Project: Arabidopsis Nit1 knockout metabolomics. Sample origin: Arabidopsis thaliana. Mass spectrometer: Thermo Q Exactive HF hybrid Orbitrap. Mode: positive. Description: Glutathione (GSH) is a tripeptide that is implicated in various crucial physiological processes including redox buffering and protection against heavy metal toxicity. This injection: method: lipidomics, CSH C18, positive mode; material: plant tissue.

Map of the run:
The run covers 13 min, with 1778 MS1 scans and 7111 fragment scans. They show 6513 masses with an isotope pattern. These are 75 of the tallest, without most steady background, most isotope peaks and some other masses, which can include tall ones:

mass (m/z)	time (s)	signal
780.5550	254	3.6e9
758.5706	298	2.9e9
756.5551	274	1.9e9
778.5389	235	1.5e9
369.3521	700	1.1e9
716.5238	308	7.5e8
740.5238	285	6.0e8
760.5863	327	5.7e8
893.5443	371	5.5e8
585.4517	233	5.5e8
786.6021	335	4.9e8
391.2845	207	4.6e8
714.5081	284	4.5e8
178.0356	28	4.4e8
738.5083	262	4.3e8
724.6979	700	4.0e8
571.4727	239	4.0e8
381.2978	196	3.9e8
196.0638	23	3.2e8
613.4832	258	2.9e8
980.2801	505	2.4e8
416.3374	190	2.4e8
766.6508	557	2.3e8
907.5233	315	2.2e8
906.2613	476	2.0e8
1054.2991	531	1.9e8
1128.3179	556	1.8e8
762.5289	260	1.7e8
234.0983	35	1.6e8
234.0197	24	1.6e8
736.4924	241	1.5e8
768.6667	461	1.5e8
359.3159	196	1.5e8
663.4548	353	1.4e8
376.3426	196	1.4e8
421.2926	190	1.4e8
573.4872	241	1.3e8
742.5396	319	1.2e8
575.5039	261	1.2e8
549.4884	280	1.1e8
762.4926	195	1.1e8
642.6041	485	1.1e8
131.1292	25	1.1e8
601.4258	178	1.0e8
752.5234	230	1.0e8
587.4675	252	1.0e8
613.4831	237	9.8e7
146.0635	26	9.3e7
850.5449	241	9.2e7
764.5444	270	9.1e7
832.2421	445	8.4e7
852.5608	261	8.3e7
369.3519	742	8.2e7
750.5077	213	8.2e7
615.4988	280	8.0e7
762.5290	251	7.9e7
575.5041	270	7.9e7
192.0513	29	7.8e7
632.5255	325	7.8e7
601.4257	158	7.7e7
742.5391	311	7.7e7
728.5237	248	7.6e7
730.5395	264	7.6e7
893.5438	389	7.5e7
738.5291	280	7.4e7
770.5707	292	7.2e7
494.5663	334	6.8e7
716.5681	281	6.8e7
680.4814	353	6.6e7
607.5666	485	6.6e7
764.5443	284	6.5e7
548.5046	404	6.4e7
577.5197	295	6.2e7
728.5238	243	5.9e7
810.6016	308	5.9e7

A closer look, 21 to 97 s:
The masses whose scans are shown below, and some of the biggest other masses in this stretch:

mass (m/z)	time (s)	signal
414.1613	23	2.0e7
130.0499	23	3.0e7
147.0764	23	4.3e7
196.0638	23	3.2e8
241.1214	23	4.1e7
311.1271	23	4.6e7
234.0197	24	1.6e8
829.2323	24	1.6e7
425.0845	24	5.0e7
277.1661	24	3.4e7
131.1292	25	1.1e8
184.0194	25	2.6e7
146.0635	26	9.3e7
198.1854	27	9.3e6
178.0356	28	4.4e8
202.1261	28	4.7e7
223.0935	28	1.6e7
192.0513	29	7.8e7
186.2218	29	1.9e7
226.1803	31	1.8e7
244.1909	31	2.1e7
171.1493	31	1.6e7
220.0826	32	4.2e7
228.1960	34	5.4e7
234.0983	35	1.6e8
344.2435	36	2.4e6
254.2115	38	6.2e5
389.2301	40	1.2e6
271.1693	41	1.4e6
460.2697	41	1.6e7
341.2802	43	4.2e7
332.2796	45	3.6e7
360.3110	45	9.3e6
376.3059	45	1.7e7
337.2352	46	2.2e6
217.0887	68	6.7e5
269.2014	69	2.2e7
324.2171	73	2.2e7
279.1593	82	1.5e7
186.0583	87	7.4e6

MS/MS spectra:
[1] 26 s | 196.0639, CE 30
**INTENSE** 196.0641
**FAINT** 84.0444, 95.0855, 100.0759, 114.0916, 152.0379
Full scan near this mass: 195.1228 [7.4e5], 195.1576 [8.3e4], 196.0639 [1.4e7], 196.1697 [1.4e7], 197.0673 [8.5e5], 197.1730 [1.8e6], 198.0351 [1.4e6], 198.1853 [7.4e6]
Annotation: C6H13NO4S, seen as [M+H]+; assigned to MES, O=S(=O)(O)CCN1CCOCC1. Likely class: Oxazinanes.
Structure candidates for C6H13NO4S [M+H]+, most likely first: 0.97 MES, O=S(=O)(O)CCN1CCOCC1; 0.03 not listed
Annotated peaks: m/z 196.0641 C6H14NO4S+ precursor; m/z 152.0379 C4H10NO3S+ (C2H4O lost); m/z 114.0916 C6H12NO+ (piece *CCN1CCOCC1); m/z 100.0759 C5H10NO+ methylene-morpholinium; m/z 84.0444 C4H6NO+

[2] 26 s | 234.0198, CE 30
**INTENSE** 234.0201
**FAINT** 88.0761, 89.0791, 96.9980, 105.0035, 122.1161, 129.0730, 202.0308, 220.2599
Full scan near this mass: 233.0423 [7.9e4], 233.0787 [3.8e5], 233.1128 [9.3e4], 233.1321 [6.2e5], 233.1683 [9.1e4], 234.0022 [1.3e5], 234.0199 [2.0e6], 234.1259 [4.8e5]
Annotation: Comes out with scan 1, and the two masses fit one molecule, C6H13NO4S, as [M+H]+ there and [M+K]+ here. C6H13NO4S, seen as [M+K]+; assigned to MES, O=S(=O)(O)CCN1CCOCC1. Likely class: Oxazinanes. Another ion of the same compound would help confirm this.
Annotated peaks: m/z 234.0201 C6H13KNO4S+ precursor; m/z 96.9980 C4H3NS+•; m/z 88.0761 C4H10NO+ (piece *N1CCOCC1)

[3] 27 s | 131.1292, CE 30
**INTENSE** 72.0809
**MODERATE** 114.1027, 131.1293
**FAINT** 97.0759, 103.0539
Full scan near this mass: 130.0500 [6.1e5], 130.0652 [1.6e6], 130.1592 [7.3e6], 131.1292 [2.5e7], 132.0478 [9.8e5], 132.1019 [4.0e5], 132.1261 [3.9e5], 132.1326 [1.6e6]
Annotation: C5H14N4, seen as [M+H]+; assigned to Agmatine, N=C(N)NCCCCN. Likely class: Organonitrogen compounds.
Structure candidates for C5H14N4 [M+H]+, most likely first: 0.92 Agmatine, N=C(N)NCCCCN; 0.08 not listed
Annotated peaks: m/z 131.1293 C5H15N4+ precursor; m/z 114.1027 C5H12N3+ (NH3 lost); m/z 72.0809 C4H10N+ (piece *CCCCN)

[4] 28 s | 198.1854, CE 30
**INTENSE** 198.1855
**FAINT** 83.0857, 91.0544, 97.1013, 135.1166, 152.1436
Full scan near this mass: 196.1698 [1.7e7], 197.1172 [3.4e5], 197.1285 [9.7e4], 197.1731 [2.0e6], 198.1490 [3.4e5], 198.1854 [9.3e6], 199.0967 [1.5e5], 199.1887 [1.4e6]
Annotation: The ion is C12H24NO+.
Annotated peaks: m/z 198.1855 C12H24NO+ precursor; m/z 152.1436 C10H18N+ (C2H6O lost); m/z 135.1166 C10H15+; m/z 97.1013 C7H13+; m/z 91.0544 C7H7+; m/z 83.0857 C6H11+

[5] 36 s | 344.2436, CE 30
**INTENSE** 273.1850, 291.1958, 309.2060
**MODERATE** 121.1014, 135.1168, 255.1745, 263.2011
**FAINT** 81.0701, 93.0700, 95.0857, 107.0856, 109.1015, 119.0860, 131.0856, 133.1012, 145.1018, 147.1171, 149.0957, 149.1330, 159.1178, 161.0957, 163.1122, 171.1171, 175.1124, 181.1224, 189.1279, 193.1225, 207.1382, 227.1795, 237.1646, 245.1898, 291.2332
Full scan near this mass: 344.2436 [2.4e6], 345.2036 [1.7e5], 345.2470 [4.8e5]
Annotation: Likely formula C18H30O5 ([M+NH4]+, ion C18H34NO5+).
Annotated peaks: m/z 309.2060 C18H29O4+ (H2O + NH3 lost); m/z 291.1958 C18H27O3+ (2 H2O + NH3 lost); m/z 273.1850 C18H25O2+; m/z 263.2011 C17H27O2+; m/z 255.1745 C18H23O+; m/z 245.1898 C17H25O+; m/z 227.1795 C17H23+; m/z 175.1124 C12H15O+; m/z 159.1178 C12H15+; m/z 149.0957 C10H13O+; m/z 147.1171 C11H15+; m/z 145.1018 C11H13+; m/z 135.1168 C10H15+; m/z 133.1012 C10H13+; m/z 131.0856 C10H11+; m/z 121.1014 C9H13+; m/z 119.0860 C9H11+; m/z 109.1015 C8H13+; m/z 107.0856 C8H11+; m/z 95.0857 C7H11+; m/z 93.0700 C7H9+; m/z 81.0701 C6H9+

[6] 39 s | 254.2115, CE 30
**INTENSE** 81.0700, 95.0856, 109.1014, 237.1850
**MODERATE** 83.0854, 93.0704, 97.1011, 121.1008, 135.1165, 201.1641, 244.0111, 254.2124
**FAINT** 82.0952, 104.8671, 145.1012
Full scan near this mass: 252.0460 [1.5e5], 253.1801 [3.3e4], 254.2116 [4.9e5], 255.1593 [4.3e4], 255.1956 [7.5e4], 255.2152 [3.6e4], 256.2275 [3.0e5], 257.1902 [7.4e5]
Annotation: The ion is C15H28NO2+.
Annotated peaks: m/z 254.2124 C15H28NO2+ precursor; m/z 237.1850 C15H25O2+ (NH3 lost); m/z 201.1641 C15H21+ (2 H2O + NH3 lost); m/z 135.1165 C10H15+; m/z 121.1008 C9H13+; m/z 109.1014 C8H13+; m/z 97.1011 C7H13+; m/z 95.0856 C7H11+; m/z 93.0704 C7H9+; m/z 83.0854 C6H11+; m/z 81.0700 C6H9+

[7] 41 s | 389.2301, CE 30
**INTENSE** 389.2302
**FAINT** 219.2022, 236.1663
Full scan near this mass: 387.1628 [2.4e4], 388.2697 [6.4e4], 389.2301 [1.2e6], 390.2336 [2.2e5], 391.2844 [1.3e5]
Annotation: The ion is C21H34NaO5+. Another ion of the same compound would help confirm this.

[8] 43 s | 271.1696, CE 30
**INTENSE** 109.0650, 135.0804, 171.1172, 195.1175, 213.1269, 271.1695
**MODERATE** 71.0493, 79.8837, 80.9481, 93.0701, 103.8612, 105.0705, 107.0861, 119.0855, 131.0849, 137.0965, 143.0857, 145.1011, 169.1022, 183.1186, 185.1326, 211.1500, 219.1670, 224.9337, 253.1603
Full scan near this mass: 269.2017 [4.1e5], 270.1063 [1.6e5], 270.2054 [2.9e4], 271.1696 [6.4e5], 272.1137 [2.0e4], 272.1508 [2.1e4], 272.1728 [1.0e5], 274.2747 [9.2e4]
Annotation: The ion is C18H23O2+.
Annotated peaks: m/z 271.1695 C18H23O2+ precursor; m/z 213.1269 C15H17O+ (C3H6O lost); m/z 195.1175 C15H15+ (C3H8O2 lost); m/z 185.1326 C14H17+ (C4H6O2 lost); m/z 171.1172 C13H15+; m/z 169.1022 C13H13+; m/z 145.1011 C11H13+; m/z 143.0857 C11H11+; m/z 137.0965 C9H13O+; m/z 135.0804 C9H11O+; m/z 131.0849 C10H11+; m/z 119.0855 C9H11+; m/z 109.0650 C7H9O+; m/z 107.0861 C8H11+; m/z 105.0705 C8H9+; m/z 93.0701 C7H9+; m/z 71.0493 C4H7O+

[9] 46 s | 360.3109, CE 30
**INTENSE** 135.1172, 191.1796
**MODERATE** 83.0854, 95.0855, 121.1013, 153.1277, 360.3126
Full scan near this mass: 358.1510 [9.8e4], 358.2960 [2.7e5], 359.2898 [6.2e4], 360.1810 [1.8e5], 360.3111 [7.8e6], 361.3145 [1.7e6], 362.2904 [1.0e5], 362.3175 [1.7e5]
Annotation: Tentative composition C20H42NO4+.
Annotated peaks: m/z 360.3126 C20H42NO4+ precursor; m/z 191.1796 C14H23+; m/z 153.1277 C10H17O+; m/z 135.1172 C10H15+; m/z 121.1013 C9H13+; m/z 95.0855 C7H11+; m/z 83.0854 C6H11+

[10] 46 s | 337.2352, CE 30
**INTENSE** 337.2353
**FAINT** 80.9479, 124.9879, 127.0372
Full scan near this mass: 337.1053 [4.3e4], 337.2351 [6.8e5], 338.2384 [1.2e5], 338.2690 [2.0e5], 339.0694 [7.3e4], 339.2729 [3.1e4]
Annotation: The ion is C18H34NaO4+. Another ion of the same compound would help confirm this.

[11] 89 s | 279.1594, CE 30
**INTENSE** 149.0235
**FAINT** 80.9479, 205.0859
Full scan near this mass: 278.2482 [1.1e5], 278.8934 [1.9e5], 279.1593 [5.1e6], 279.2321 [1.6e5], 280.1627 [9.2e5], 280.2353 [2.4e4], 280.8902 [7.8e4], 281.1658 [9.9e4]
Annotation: Tentatively Dibutyl phthalate, CCCCOC(=O)c1ccccc1C(=O)OCCCC or a related isomer (C16H22O4, [M+H]+).
Structure candidates for C16H22O4 [M+H]+, most likely first: 0.38 Dibutyl phthalate, CCCCOC(=O)c1ccccc1C(=O)OCCCC; 0.04 Diisobutyl phthalate, CC(C)COC(=O)c1ccccc1C(=O)OCC(C)C; 0.03 Octyl hydrogen phthalate, CCCCCCCCOC(=O)c1ccccc1C(=O)O; 0.55 not listed
Annotated peaks: m/z 149.0235 C8H5O3+

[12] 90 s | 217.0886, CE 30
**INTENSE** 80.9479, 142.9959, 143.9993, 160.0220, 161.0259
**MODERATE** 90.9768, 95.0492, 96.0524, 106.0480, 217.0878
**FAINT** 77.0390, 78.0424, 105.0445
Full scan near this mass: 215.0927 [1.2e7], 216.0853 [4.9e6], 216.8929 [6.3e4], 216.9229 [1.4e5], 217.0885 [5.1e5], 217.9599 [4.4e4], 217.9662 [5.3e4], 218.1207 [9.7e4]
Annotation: Losses from the precursor: C4H8 to 161.0259. Fragments with one fitting formula: 95.0492 C6H7O+. No confident formula. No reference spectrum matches.

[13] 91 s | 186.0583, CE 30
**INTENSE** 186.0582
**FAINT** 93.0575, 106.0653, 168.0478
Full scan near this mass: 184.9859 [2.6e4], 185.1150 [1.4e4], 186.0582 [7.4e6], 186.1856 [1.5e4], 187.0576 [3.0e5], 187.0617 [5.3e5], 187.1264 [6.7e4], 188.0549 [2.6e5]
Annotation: Tentative composition C8H12NO2S+. This spectrum alone may not be enough to confirm it.
Annotated peaks: m/z 186.0582 C8H12NO2S+ precursor; m/z 168.0478 C8H10NOS+ (H2O lost); m/z 106.0653 C7H8N+ (CH4O2S lost); m/z 93.0575 C6H7N+•

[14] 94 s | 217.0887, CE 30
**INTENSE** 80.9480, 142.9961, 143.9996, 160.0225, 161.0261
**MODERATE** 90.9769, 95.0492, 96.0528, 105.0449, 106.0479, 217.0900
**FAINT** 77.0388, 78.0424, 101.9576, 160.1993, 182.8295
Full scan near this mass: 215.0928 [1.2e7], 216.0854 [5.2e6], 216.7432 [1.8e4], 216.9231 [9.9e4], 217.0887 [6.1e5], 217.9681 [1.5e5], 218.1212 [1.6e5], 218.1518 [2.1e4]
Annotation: Losses from the precursor: C4H8 to 161.0261. Fragments with one fitting formula: 95.0492 C6H7O+. No confident formula. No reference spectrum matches.

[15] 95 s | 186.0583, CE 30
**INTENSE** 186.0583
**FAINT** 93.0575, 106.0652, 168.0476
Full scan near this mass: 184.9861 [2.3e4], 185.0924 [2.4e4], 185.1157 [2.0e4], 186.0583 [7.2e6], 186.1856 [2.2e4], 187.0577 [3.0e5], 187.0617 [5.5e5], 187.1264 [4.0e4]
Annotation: Tentative composition C8H12NO2S+. This spectrum alone may not be enough to confirm it.
Annotated peaks: m/z 186.0583 C8H12NO2S+ precursor; m/z 168.0476 C8H10NOS+ (H2O lost); m/z 106.0652 C7H8N+ (CH4O2S lost); m/z 93.0575 C6H7N+•

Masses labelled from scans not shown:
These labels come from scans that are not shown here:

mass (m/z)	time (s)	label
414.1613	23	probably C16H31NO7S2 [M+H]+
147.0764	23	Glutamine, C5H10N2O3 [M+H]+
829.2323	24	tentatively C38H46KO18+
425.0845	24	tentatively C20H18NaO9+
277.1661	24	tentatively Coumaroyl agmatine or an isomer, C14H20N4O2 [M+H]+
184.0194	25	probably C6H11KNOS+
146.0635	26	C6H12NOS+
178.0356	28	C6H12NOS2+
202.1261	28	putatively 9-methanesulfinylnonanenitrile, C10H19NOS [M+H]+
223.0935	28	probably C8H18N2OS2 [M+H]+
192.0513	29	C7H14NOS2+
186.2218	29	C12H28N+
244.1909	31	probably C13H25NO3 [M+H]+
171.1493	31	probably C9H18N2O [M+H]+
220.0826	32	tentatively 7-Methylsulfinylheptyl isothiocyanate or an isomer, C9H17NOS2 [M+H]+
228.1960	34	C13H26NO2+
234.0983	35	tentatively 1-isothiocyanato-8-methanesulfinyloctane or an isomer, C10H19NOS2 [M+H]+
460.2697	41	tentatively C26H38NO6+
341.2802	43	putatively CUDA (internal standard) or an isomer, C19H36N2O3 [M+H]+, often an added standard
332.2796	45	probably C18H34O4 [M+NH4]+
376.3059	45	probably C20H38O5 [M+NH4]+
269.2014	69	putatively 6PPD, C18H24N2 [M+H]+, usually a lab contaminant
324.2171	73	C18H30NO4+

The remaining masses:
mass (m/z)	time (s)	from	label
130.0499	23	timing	probably [M+H-NH3]+ of the molecule that gives 147.0764 (Glutamine)
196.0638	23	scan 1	MES, C6H13NO4S [M+H]+, usually a lab contaminant
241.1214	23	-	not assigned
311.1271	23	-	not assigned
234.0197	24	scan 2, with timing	probably [M+K]+ of the molecule that gives 196.0638 (MES), usually a lab contaminant
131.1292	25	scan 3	Agmatine, C5H14N4 [M+H]+
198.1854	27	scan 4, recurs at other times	C12H24NO+ (perhaps background, or a peak's tail)
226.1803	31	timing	probably [M+H-H2O]+ of the molecule that gives 244.1909 (C13H25NO3)
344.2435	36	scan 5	probably C18H30O5 [M+NH4]+
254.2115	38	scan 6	C15H28NO2+
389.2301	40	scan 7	probably C21H34NaO5+
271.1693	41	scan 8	C18H23O2+
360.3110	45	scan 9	tentatively C20H42NO4+
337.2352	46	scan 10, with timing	probably [M+Na]+ of the molecule that gives 332.2796 (C18H34O4)
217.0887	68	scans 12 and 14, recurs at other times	not assigned (perhaps background, or a peak's tail)
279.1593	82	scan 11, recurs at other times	tentatively Dibutyl phthalate or an isomer, C16H22O4 [M+H]+, usually a lab contaminant (perhaps background, or a peak's tail)
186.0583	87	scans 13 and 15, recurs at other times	tentatively C8H12NO2S+ (perhaps background, or a peak's tail)

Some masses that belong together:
- At 23 s, 2 masses probably come from one molecule, MES (C6H13NO4S), usually a lab contaminant: 196.0638 [M+H]+ and 234.0197 [M+K]+.
- At 23 s, 2 masses probably come from one molecule, Glutamine (C5H10N2O3): 147.0764 [M+H]+ and 130.0499 [M+H-NH3]+.
- At 31 s, 2 masses probably come from one molecule, C13H25NO3: 244.1909 [M+H]+ and 226.1803 [M+H-H2O]+.
- At 45 s, 2 masses probably come from one molecule, C18H34O4: 332.2796 [M+NH4]+ and 337.2352 [M+Na]+.